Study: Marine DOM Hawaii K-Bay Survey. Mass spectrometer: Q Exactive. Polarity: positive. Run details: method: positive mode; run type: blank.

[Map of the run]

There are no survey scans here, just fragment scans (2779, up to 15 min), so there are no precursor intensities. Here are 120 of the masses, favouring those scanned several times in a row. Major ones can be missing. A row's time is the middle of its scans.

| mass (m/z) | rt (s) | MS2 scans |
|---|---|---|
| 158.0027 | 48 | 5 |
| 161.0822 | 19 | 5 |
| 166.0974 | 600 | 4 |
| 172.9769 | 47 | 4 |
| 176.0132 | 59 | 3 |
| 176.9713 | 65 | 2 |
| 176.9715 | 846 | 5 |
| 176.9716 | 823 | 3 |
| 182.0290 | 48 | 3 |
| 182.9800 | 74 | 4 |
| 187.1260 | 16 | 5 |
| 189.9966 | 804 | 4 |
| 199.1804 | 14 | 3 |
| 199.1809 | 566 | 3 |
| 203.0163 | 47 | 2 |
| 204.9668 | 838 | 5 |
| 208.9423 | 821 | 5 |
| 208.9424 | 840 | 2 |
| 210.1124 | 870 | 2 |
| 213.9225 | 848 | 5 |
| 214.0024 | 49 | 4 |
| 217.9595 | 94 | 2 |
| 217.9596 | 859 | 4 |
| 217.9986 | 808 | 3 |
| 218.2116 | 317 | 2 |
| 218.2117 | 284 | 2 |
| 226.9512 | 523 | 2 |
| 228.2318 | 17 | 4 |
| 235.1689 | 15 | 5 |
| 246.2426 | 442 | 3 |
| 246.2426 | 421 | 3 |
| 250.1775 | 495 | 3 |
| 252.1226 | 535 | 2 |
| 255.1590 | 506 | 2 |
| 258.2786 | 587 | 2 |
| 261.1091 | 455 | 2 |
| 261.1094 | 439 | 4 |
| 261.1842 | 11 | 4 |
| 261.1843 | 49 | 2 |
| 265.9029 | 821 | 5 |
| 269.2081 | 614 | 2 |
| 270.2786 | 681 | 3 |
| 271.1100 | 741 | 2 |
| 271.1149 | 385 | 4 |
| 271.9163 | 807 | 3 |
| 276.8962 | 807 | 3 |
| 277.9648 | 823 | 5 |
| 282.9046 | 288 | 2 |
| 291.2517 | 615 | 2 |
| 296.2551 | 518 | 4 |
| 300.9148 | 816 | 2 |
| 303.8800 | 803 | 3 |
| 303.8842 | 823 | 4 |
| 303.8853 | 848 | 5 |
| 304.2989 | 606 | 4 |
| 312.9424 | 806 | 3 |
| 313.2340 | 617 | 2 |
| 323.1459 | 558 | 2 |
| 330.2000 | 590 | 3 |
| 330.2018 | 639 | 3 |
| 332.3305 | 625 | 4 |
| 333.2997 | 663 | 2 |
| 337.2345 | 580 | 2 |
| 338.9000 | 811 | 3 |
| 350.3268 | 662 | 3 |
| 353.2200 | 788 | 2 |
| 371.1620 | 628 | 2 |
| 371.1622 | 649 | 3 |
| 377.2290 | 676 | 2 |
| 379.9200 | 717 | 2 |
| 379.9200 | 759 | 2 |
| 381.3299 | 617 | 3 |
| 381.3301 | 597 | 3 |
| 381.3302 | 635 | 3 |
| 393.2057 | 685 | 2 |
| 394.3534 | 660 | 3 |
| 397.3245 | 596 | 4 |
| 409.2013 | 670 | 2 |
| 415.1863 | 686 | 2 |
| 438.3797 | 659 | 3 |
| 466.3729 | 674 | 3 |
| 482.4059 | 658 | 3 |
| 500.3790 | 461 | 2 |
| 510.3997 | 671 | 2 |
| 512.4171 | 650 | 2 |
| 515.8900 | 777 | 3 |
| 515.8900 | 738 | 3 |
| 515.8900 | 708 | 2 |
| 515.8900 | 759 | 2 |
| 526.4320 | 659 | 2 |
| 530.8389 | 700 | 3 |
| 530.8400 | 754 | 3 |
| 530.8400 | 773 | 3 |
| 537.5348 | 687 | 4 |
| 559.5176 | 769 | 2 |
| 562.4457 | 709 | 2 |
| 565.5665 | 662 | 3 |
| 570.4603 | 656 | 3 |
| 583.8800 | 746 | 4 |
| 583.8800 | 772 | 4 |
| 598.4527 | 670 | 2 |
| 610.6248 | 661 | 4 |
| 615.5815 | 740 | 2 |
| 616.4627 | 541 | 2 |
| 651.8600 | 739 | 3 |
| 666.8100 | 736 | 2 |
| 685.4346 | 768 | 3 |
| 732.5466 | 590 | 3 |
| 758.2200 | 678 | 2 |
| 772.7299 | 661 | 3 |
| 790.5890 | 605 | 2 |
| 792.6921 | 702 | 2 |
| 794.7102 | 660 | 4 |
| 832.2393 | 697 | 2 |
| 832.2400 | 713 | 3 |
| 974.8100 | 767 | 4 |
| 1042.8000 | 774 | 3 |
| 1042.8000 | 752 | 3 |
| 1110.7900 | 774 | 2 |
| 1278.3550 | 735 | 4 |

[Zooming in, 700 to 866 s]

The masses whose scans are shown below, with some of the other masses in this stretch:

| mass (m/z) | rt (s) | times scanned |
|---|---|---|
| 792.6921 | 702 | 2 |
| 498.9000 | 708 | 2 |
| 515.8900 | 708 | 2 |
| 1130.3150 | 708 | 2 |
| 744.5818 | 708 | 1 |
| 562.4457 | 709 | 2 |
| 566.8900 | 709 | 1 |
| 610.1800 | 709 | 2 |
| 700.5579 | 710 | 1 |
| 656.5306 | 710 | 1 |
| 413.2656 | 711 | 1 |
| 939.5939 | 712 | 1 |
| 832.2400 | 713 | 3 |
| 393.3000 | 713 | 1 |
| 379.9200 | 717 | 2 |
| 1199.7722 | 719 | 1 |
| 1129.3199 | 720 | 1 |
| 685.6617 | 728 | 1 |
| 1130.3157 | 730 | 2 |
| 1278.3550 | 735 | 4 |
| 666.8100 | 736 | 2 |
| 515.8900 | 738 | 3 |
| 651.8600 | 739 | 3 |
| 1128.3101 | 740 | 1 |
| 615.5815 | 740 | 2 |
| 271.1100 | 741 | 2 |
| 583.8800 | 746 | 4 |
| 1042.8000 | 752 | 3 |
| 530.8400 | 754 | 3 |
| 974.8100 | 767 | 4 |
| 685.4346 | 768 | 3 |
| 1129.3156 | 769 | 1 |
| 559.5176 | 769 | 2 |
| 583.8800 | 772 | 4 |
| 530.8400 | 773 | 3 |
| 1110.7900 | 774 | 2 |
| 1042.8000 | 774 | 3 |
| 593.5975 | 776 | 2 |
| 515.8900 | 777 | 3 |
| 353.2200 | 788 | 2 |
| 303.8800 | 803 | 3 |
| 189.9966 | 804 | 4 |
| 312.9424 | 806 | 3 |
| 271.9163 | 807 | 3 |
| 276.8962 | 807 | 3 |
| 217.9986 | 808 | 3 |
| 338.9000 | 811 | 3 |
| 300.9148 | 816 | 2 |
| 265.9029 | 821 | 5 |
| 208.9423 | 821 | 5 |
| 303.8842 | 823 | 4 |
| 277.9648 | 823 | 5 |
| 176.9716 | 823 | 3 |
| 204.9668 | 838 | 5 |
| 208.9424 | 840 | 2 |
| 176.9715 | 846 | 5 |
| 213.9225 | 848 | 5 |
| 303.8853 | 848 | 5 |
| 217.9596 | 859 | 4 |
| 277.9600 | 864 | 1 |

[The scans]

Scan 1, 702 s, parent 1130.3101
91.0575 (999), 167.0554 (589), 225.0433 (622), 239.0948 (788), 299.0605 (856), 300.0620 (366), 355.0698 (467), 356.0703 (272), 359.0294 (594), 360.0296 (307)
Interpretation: Reads as siloxane background ion.

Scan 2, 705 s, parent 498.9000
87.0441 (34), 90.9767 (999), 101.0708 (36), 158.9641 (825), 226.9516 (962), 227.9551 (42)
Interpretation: Reads as salt cluster ion.

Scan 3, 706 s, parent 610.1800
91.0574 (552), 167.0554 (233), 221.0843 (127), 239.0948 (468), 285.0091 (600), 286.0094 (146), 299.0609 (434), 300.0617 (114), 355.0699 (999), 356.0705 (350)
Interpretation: Reads as siloxane background ion.

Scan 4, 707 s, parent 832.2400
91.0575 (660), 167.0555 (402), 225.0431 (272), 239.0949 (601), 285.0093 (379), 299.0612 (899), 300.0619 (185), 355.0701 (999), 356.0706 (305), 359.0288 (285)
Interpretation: Reads as siloxane background ion.

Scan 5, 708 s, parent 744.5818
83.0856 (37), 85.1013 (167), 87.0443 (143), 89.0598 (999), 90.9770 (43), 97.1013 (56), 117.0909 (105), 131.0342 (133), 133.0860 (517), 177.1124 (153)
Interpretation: [M+NH4]+ of C38H78O12; a weak lead is CCCCCCCCCCCCCCCCOCCOCCOCCOCCOCCOCCOCCOCCOCCOCCOCCO or something close to it.
Peak assignments:
- 85.1013: C6H13+
- 87.0443: C4H7O2+
- 89.0598: C4H9O2+
- 97.1013: C7H13+
- 117.0909: C6H13O2+
- 131.0342: C5H7O4+
- 133.0860: C6H13O3+
- 177.1124: C8H17O4+

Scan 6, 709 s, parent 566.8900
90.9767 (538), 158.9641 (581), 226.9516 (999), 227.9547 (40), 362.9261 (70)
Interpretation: Reads as salt cluster ion.

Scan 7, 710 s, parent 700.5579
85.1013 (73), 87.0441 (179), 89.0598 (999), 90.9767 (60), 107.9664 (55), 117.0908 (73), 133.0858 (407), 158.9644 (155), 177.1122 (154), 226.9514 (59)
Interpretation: [M+NH4]+ of C36H74O11; a weak lead is CCCCCCCCCCCCCCCCOCCOCCOCCOCCOCCOCCOCCOCCOCCOCCO or something close to it. Class: Organooxygen compounds.
Peak assignments:
- 85.1013: C6H13+
- 87.0441: C4H7O2+
- 89.0598: C4H9O2+
- 117.0908: C6H13O2+
- 133.0858: C6H13O3+
- 177.1122: C8H17O4+

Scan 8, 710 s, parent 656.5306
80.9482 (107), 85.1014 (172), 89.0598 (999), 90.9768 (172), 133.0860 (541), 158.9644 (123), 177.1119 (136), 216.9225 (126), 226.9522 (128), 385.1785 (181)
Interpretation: [M+NH4]+ of C34H70O10; a weak lead is CCCCCCCCCCCCCCCCOCCOCCOCCOCCOCCOCCOCCOCCOCCO or something close to it. Class: Organooxygen compounds.
Peak assignments:
- 85.1014: C6H13+

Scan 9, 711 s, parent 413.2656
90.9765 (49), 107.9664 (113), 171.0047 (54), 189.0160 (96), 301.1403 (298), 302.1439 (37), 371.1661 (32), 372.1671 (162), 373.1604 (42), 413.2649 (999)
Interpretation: [M+Na]+ of C24H38O4; a weak lead is Diisooctyl phthalate, CC(C)CCCCCOC(=O)c1ccccc1C(=O)OCCCCCC(C)C or something close to it.
Peak assignments:
- 189.0160: C8H6NaO4+
- 301.1403: C16H22NaO4+
- 413.2649: C24H38NaO4+ precursor

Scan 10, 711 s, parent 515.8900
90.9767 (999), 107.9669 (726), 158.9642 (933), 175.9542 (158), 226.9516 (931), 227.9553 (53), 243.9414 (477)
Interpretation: Reads as inorganic or metal-containing ion.

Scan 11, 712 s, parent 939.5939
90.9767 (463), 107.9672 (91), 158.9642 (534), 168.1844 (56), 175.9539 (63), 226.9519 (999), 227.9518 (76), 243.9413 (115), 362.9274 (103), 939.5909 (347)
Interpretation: Tentative composition C56H84NaO10+. A better scan would help confirm this. Some main peaks are unassigned, so the spectrum may be mixed.

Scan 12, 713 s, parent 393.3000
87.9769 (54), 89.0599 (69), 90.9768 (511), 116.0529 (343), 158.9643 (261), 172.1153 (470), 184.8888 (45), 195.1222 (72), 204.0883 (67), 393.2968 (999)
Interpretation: No confident formula. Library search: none.

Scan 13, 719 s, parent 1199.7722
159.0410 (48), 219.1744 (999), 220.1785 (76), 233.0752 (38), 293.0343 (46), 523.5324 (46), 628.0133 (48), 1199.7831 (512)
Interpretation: Tentatively Antioxidant 1010, CC(C)(C)c1cc(CCC(=O)OCC(COC(=O)CCc2cc(C(C)(C)C)c(O)c(C(C)(C)C)c2)(COC(=O)CCc2cc(C(C)(C)C)c(O)c(C(C)(C)C)c2)COC(=O)CCc2cc(C(C)(C)C)c(O)c(C(C)(C)C)c2)cc(C(C)(C)C)c1O (C73H108O12, [M+Na]+).
Peak assignments:
- 159.0410: C8H8NaO2+
- 219.1744: C15H23O+
- 1199.7831: C73H108NaO12+ precursor
Possible structures for C73H108O12 [M+Na]+ (probability):
- Antioxidant 1010, CC(C)(C)c1cc(CCC(=O)OCC(COC(=O)CCc2cc(C(C)(C)C)c(O)c(C(C)(C)C)c2)(COC(=O)CCc2cc(C(C)(C)C)c(O)c(C(C)(C)C)c2)COC(=O)CCc2cc(C(C)(C)C)c(O)c(C(C)(C)C)c2)cc(C(C)(C)C)c1O 61%
- other 39%

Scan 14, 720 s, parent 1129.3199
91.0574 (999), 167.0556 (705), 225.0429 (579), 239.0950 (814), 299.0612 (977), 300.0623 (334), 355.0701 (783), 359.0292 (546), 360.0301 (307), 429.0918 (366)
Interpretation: Reads as siloxane background ion.

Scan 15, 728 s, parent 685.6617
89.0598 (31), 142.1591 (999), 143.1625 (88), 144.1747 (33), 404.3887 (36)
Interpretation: Formula candidates: C45H85N2O2+ 0.27. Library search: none.

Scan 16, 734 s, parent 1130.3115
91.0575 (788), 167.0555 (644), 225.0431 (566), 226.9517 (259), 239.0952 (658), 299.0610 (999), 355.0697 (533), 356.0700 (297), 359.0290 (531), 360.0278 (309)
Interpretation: Reads as siloxane background ion.

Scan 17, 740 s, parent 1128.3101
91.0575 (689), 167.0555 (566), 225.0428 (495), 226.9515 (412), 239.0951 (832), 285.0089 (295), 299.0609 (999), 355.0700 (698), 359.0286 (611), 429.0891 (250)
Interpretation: Reads as siloxane background ion.

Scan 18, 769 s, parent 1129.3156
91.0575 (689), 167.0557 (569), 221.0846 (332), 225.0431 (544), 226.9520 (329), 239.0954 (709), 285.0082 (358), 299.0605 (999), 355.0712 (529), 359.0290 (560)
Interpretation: Reads as siloxane background ion.

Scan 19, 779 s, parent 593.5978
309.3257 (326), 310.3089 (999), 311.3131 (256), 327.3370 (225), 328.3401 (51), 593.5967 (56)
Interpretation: Ion C38H77N2O2+, likely [M+H]+ of C38H76N2O2; structure open. Class: Fatty Acyls.
Peak assignments:
- 309.3257: C20H41N2+
- 310.3089: C20H40NO+
- 327.3370: C20H43N2O+
- 593.5967: C38H77N2O2+ precursor
Possible structures for C38H76N2O2 [M+H]+ (probability):
- CCCCCCCCCCCCCCCCCC(=O)NCCNC(=O)CCCCCCCCCCCCCCCCC 53%
- other 47%

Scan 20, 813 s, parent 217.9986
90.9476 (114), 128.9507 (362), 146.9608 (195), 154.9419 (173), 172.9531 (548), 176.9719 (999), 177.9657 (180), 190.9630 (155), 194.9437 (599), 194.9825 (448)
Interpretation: Reads as inorganic or metal-containing ion.

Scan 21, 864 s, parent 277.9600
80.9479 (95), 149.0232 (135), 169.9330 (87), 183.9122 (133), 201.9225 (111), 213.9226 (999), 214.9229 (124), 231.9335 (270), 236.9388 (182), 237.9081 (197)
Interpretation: Reads as inorganic or metal-containing ion.

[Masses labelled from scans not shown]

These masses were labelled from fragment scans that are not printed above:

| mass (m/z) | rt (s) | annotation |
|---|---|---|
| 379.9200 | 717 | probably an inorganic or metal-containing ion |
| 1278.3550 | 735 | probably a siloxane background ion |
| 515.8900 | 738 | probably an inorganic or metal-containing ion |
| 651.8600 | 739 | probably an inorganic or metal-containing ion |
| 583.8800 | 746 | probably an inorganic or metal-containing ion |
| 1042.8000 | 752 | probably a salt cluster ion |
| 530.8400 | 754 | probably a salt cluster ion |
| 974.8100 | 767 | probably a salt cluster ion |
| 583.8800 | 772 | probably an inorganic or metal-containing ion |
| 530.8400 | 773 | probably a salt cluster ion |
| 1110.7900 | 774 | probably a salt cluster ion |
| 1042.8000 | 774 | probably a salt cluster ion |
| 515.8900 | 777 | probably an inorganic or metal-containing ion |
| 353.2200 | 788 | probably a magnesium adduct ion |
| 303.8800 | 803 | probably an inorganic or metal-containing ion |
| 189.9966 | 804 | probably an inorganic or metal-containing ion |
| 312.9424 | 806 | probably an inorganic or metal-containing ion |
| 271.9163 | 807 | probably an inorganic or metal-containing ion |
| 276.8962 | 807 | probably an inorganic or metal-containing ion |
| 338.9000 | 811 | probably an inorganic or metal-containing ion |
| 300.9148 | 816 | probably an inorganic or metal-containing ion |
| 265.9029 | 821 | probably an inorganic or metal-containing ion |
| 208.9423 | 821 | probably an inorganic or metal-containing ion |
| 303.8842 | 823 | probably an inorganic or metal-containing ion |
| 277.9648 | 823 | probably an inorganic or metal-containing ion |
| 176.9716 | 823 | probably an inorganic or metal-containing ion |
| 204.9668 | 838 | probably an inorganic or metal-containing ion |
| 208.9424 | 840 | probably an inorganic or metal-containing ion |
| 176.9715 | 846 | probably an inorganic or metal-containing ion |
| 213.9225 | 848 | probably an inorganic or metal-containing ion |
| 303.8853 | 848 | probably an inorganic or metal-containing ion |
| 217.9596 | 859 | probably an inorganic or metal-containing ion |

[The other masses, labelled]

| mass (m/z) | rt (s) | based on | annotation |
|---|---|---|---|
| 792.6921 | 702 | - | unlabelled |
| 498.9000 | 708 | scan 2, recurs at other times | probably a salt cluster ion (perhaps background, or a peak's tail) |
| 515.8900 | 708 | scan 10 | probably an inorganic or metal-containing ion |
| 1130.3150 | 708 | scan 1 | probably a siloxane background ion |
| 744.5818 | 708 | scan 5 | tentatively CCCCCCCCCCCCCCCCOCCOCCOCCOCCOCCOCCOCCOCCOCCOCCOCCO or an isomer, C38H78O12 [M+NH4]+, usually a lab contaminant |
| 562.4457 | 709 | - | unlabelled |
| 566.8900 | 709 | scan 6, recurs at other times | probably a salt cluster ion (perhaps background, or a peak's tail) |
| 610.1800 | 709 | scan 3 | probably a siloxane background ion |
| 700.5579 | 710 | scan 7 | tentatively CCCCCCCCCCCCCCCCOCCOCCOCCOCCOCCOCCOCCOCCOCCOCCO or an isomer, C36H74O11 [M+NH4]+, usually a lab contaminant |
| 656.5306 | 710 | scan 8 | tentatively CCCCCCCCCCCCCCCCOCCOCCOCCOCCOCCOCCOCCOCCOCCO or an isomer, C34H70O10 [M+NH4]+, usually a lab contaminant |
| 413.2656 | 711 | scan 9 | tentatively Diisooctyl phthalate or an isomer, C24H38O4 [M+Na]+, usually a lab contaminant |
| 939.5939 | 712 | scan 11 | tentatively C56H84NaO10+ (the spectrum may be mixed) |
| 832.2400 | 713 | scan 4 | probably a siloxane background ion |
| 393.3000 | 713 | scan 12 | unlabelled |
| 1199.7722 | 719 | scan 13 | tentatively Antioxidant 1010, C73H108O12 [M+Na]+, usually a lab contaminant |
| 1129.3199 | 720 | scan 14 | probably a siloxane background ion |
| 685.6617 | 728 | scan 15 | unlabelled |
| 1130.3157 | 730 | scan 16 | probably a siloxane background ion |
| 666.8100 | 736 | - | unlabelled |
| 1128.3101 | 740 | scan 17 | probably a siloxane background ion |
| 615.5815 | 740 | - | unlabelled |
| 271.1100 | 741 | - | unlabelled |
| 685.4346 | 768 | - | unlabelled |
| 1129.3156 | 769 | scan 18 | probably a siloxane background ion |
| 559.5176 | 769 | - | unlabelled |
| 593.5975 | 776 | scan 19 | probably C38H76N2O2 [M+H]+ |
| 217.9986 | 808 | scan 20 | probably an inorganic or metal-containing ion |
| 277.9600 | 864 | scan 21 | probably an inorganic or metal-containing ion |